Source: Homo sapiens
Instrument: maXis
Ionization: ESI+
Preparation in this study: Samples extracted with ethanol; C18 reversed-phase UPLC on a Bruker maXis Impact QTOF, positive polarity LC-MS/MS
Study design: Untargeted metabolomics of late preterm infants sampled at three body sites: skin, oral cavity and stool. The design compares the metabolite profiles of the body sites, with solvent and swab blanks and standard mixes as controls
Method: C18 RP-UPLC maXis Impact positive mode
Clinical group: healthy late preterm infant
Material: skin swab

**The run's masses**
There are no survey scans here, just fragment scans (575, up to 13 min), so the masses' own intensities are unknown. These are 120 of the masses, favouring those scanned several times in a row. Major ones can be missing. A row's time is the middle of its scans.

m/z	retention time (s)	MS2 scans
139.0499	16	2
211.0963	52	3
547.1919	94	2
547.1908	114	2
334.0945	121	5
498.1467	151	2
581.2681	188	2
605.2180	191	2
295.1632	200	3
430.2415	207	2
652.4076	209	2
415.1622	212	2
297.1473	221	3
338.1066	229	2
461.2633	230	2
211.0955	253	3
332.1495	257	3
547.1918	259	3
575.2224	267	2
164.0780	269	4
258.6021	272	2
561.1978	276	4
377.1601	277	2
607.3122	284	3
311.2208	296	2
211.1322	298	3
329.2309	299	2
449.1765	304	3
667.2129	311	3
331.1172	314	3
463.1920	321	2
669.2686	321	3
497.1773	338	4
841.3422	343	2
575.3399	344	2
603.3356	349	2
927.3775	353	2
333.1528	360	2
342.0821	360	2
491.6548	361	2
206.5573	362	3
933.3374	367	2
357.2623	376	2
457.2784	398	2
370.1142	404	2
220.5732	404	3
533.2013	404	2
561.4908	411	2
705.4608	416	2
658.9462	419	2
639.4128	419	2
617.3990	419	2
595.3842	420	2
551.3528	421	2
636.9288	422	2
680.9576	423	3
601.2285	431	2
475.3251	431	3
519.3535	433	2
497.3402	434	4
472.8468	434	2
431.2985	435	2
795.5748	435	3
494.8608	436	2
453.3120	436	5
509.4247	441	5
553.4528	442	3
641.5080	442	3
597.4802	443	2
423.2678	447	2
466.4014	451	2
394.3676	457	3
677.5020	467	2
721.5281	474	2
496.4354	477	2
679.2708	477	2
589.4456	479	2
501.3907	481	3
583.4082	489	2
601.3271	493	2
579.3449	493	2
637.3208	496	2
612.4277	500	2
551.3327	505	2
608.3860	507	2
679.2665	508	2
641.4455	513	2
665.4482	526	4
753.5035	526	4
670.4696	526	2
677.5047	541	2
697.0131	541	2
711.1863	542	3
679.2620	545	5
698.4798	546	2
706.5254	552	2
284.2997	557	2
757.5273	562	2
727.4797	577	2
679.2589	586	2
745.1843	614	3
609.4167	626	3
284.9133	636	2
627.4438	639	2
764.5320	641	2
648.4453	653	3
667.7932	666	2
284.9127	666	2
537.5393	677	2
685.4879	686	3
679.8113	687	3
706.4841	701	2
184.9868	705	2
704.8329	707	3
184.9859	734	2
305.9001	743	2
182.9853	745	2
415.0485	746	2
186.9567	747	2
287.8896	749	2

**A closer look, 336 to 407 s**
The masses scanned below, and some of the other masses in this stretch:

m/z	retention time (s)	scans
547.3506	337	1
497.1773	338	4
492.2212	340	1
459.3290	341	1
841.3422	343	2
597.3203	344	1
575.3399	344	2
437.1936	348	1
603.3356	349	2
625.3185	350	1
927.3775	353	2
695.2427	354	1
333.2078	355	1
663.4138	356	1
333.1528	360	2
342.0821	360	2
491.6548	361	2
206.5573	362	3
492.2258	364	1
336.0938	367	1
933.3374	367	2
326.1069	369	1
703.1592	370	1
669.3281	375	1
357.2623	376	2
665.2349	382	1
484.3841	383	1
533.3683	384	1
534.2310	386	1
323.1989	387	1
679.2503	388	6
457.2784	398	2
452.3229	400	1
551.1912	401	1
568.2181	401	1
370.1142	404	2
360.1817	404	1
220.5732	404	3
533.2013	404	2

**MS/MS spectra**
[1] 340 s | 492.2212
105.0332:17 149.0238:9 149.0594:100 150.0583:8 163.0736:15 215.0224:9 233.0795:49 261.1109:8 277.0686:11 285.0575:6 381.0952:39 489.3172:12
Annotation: C25H34NO9+; most likely C25H30O9 as [M+NH4]+. No structure assigned. Class: Benzene and substituted derivatives. This ion alone may not settle the call.
Peak assignments: 277.0686 C14H13O6+; 261.1109 C15H17O4+; 233.0795 C13H13O4+; 149.0594 C9H9O2+; 149.0238 C8H5O3+; 105.0332 C7H5O+

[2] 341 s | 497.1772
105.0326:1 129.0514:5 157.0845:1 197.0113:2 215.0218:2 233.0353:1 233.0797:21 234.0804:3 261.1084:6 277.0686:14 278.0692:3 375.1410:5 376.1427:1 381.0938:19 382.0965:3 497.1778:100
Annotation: Comes out with scan 1, and the two masses fit one molecule, C25H30O9, as [M+NH4]+ there and [M+Na]+ here. That would make the ion C25H30NaO9+.
Peak assignments: 497.1778 precursor; 381.0938 C19H18NaO7+ (C6H12O2 lost); 261.1084 C13H18NaO4+; 129.0514 C4H10NaO3+

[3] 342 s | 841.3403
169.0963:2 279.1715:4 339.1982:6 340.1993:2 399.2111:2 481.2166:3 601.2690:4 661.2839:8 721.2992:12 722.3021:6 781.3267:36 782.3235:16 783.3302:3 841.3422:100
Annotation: Neutral losses: C2H4O2 to 781.3267, C6H12O6 to 661.2839. No formula scored well. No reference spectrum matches.

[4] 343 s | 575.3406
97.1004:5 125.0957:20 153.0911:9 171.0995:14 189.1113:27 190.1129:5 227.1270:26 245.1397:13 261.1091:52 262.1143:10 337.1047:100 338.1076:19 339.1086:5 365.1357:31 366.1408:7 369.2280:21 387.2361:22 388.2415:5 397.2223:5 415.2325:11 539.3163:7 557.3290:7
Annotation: Best ion formula, uncertain: C29H51O11+. Some main peaks are unassigned, so the spectrum may be mixed.

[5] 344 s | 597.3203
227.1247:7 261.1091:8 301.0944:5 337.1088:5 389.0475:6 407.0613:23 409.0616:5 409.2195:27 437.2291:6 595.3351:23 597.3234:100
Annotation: The ion is C29H50NaO11+. This scan alone may not settle the call.

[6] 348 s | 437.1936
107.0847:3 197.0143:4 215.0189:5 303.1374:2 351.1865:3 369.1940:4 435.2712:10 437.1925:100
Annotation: Best ion formula, uncertain: C24H30NaO6+. This scan alone may not settle the call.

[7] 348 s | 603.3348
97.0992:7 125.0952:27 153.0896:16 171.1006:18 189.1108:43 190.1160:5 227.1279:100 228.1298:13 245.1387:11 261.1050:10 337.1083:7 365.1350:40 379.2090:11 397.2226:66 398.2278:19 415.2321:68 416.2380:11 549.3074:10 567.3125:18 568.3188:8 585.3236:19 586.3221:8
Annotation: Best ion formula, uncertain: C30H51O12+. This ion alone may not settle the call.
Peak assignments: 585.3236 C30H49O11+ (H2O lost); 567.3125 C30H47O10+ (2 H2O lost); 549.3074 C30H45O9+ (3 H2O lost); 415.2321 C21H35O8+ (C9H16O4 lost); 397.2226 C21H33O7+; 379.2090 C21H31O6+; 245.1387 C12H21O5+; 227.1279 C12H19O4+; 189.1108 C9H17O4+; 171.1006 C9H15O3+; 153.0896 C9H13O2+; 125.0952 C8H13O+

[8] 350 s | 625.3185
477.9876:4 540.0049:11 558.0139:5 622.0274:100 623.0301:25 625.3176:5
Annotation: Best ion formula, uncertain: C30H50NaO12+. This scan alone may not settle the call. Some main peaks are unassigned, so the spectrum may be mixed.

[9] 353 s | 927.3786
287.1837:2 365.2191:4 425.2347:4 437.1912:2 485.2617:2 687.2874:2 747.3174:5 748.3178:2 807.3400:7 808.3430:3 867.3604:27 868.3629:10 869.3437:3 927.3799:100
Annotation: Neutral losses: C2H4O2 to 867.3604, C6H12O6 to 747.3174. No formula scored well. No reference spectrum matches.

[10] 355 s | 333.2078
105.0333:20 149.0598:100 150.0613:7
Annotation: Best ion formula, uncertain: C18H30NaO4+. This ion alone may not settle the call.
Peak assignments: 149.0598 C9H9O2+; 105.0333 C7H5O+

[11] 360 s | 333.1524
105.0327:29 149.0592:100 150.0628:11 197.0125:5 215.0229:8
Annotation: Tentatively Diethylene glycol dibenzoate, O=C(OCCOCCOC(=O)c1ccccc1)c1ccccc1 (C18H18O5, [M+NH4]+). The selected precursor is its M+1 isotope peak.

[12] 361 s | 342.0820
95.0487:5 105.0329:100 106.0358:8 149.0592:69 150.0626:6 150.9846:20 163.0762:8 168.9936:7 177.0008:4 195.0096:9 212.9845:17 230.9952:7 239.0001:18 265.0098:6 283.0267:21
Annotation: Likely calcium adduct ion: CaC17H19N2OCl+.

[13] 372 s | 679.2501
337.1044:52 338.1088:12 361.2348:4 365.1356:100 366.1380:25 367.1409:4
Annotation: C38H40NaO10+; most likely C19H20O5 as [2M+Na]+. No structure assigned. This ion alone may not settle the call.

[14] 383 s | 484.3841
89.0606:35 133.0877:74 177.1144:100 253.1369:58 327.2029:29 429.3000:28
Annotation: Best ion formula, uncertain: C24H54NO8+.
Peak assignments: 327.2029 C14H31O8+ (C10H23N lost); 133.0877 C6H13O3+; 89.0606 C4H9O2+

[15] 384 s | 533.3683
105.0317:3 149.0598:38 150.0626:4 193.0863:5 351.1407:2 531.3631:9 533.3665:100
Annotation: [M+Na]+ of C26H54O9; a weak lead is CCCCCCCCCCOCCOCCOCCOCCOCCOCCOCCOCCO or something close to it. This ion alone may not settle the call.
Peak assignments: 193.0863 C11H13O3+; 149.0598 C9H9O2+

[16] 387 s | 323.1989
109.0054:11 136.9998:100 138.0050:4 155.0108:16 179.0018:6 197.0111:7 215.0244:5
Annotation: Likely butyl 3-dibutoxyphosphorylpropanoate, CCCCOC(=O)CCP(=O)(OCCCC)OCCCC (C15H31O5P, [M+H]+). Class: Organic phosphonic acids and derivatives.
Chance of each structure for C15H31O5P [M+H]+: butyl 3-dibutoxyphosphorylpropanoate, CCCCOC(=O)CCP(=O)(OCCCC)OCCCC: 70%; not listed: 30%
Peak assignments: 155.0108 C3H8O5P+ (C12H24 lost); 136.9998 C3H6O4P+ (C12H26O lost); 109.0054 C2H6O3P+

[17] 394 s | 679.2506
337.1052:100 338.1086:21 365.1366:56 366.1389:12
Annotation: Best ion formula, uncertain: C38H40NaO10+. This ion alone may not settle the call.

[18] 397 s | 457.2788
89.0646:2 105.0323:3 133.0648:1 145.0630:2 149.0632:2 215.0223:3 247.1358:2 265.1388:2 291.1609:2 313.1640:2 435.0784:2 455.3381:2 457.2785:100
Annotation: [M+Na]+ of C22H42O8; a weak lead is Bis[2-(2-butoxyethoxy)ethyl] hexandioate, CCCCOCCOCCOC(=O)CCCCC(=O)OCCOCCOCCCC or something close to it. This scan alone may not settle the call.
Chance of each structure for C22H42O8 [M+Na]+: Bis[2-(2-butoxyethoxy)ethyl] hexandioate, CCCCOCCOCCOC(=O)CCCCC(=O)OCCOCCOCCCC: 24%; bis[2-(2-butoxyethoxy)ethyl] 2,3-dimethylbutanedioate, CCCCOCCOCCOC(=O)C(C)C(C)C(=O)OCCOCCOCCCC: 6%; bis[2-(2-butoxyethoxy)ethyl] 3-methylpentanedioate, CCCCOCCOCCOC(=O)CC(C)CC(=O)OCCOCCOCCCC: 5%; not listed: 65%
Peak assignments: 457.2785 precursor; 313.1640 C14H26NaO6+ (C8H16O2 lost); 265.1388 C13H22NaO4+ (C9H20O4 lost); 247.1358 C15H19O3+; 133.0648 C9H9O+

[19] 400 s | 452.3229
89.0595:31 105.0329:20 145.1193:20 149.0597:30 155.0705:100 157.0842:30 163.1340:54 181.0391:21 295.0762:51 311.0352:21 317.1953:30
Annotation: Appears at about the same time as scan 18, and the two masses fit one molecule, C22H42O8, as [M+Na]+ there and [M+NH4]+ here. Tentatively Bis[2-(2-butoxyethoxy)ethyl] hexandioate, CCCCOCCOCCOC(=O)CCCCC(=O)OCCOCCOCCCC (C22H42O8, [M+NH4]+).
Chance of each structure for C22H42O8 [M+NH4]+: Bis[2-(2-butoxyethoxy)ethyl] hexandioate, CCCCOCCOCCOC(=O)CCCCC(=O)OCCOCCOCCCC: 63%; bis[2-[2-(2-methylpropoxy)ethoxy]ethyl] hexanedioate, CC(C)COCCOCCOC(=O)CCCCC(=O)OCCOCCOCC(C)C: 5%; not listed: 32%
Peak assignments: 163.1340 C8H19O3+; 155.0705 C8H11O3+; 149.0597 C9H9O2+; 105.0329 C7H5O+; 89.0595 C4H9O2+

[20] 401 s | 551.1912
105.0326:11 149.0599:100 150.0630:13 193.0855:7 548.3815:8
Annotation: C30H31O10+; most likely C30H30O10 as [M+H]+. No structure assigned.
Chance of each structure for C30H30O10 [M+H]+: O=C(OCCOCCOC(=O)c1ccccc1C(=O)OCCOCCOC(=O)c1ccccc1)c1ccccc1 (in silico): 19%; not listed: 81%
Peak assignments: 193.0855 C11H13O3+; 149.0599 C9H9O2+; 105.0326 C7H5O+

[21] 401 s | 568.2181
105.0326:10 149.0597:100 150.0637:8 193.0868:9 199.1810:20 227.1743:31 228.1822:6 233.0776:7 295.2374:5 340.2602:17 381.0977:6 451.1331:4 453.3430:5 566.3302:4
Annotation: Elutes with scan 20, and the two masses fit one molecule, C30H30O10, as [M+H]+ there and [M+NH4]+ here. The ion is then C30H34NO10+.
Chance of each structure for C30H30O10 [M+NH4]+: O=C(OCCOCCOC(=O)c1ccccc1C(=O)OCCOCCOC(=O)c1ccccc1)c1ccccc1 (in silico): 12%; O=C(OCCOCCOC(=O)c1ccc(C(=O)OCCOCCOC(=O)c2ccccc2)cc1)c1ccccc1 (in silico): 5%; not listed: 83%
Peak assignments: 381.0977 C21H17O7+ (C9H17NO3 lost); 193.0868 C11H13O3+; 149.0597 C9H9O2+; 105.0326 C7H5O+

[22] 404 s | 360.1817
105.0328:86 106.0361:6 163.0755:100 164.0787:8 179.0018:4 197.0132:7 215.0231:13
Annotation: Tentatively Di(propylene glycol) dibenzoate, CC(COCC(C)OC(=O)c1ccccc1)OC(=O)c1ccccc1 (C20H22O5, [M+NH4]+). Class: Benzene and substituted derivatives.
Chance of each structure for C20H22O5 [M+NH4]+: Di(propylene glycol) dibenzoate, CC(COCC(C)OC(=O)c1ccccc1)OC(=O)c1ccccc1: 62%; 2-(2-benzoyloxypropoxy)propyl benzoate, CC(COC(=O)c1ccccc1)OCC(C)OC(=O)c1ccccc1: 14%; 2-(1-benzoyloxypropan-2-yloxy)propyl benzoate, CC(COC(=O)c1ccccc1)OC(C)COC(=O)c1ccccc1: 6%; 3-(3-benzoyloxypropoxy)propyl benzoate, O=C(OCCCOCCCOC(=O)c1ccccc1)c1ccccc1: 4%; not listed: 14%
Peak assignments: 163.0755 C10H11O2+ (C10H15NO3 lost); 105.0328 C7H5O+

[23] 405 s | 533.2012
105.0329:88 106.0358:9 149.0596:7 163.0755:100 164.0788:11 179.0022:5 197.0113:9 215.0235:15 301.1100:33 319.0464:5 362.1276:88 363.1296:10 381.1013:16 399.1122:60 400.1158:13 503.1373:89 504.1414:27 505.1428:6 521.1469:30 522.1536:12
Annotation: Best ion formula, uncertain: C26H26FN8O4+. This spectrum alone may not be enough to confirm it.
Chance of each structure for C26H25FN8O4 [M+H]+: C#CCN(Cc1cc2c(=O)[nH]c(C)nc2cc1C)c1ccc(C(=O)NC(CCc2nn[nH]n2)C(=O)O)c(F)c1: 43%; not listed: 57%

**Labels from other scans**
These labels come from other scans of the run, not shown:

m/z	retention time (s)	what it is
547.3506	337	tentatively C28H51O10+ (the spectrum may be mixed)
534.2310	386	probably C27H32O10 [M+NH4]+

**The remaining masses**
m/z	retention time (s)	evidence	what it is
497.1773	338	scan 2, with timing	probably [M+Na]+ of the molecule that gives 492.2212 (C25H30O9)
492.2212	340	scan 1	probably C25H30O9 [M+NH4]+
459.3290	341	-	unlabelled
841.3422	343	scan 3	unlabelled
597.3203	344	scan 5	probably C29H50NaO11+
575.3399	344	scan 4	tentatively C29H51O11+ (the spectrum may be mixed)
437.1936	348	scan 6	tentatively C24H30NaO6+
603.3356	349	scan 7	tentatively C30H51O12+
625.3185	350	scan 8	tentatively C30H50NaO12+ (the spectrum may be mixed)
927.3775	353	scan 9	unlabelled
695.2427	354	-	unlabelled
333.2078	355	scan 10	tentatively C18H30NaO4+
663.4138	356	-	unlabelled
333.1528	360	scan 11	perhaps an isotope peak of C18H22NO5+
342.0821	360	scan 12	probably a calcium adduct ion
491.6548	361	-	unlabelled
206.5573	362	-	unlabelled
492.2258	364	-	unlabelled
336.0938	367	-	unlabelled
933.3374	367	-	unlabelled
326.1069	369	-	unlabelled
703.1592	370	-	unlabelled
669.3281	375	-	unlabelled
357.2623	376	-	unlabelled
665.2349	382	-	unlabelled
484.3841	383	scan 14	tentatively C24H54NO8+
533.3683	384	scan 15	tentatively CCCCCCCCCCOCCOCCOCCOCCOCCOCCOCCOCCO or an isomer, C26H54O9 [M+Na]+, usually a lab contaminant
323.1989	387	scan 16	likely butyl 3-dibutoxyphosphorylpropanoate, C15H31O5P [M+H]+, usually a lab contaminant
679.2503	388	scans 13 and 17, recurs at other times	probably C19H20O5 [2M+Na]+ (perhaps background, or a peak's tail)
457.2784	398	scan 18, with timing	probably [M+Na]+ of the molecule that gives 452.3229 (tentatively Bis[2-(2-butoxyethoxy)ethyl] hexandioate), usually a lab contaminant
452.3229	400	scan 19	tentatively Bis[2-(2-butoxyethoxy)ethyl] hexandioate, C22H42O8 [M+NH4]+, usually a lab contaminant
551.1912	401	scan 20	probably C30H30O10 [M+H]+
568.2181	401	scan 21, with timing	probably [M+NH4]+ of the molecule that gives 551.1912 (C30H30O10)
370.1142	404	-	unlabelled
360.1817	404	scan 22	tentatively Di(propylene glycol) dibenzoate, C20H22O5 [M+NH4]+, usually a lab contaminant
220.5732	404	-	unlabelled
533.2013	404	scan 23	tentatively C26H26FN8O4+

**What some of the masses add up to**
- At 340 s, 2 masses probably come from one molecule, C25H30O9: 492.2212 [M+NH4]+ and 497.1773 [M+Na]+.
- At 400 s, 2 masses probably come from one molecule, tentatively Bis[2-(2-butoxyethoxy)ethyl] hexandioate (C22H42O8), usually a lab contaminant: 452.3229 [M+NH4]+ and 457.2784 [M+Na]+.
- At 401 s, 2 masses probably come from one molecule, C30H30O10: 551.1912 [M+H]+ and 568.2181 [M+NH4]+.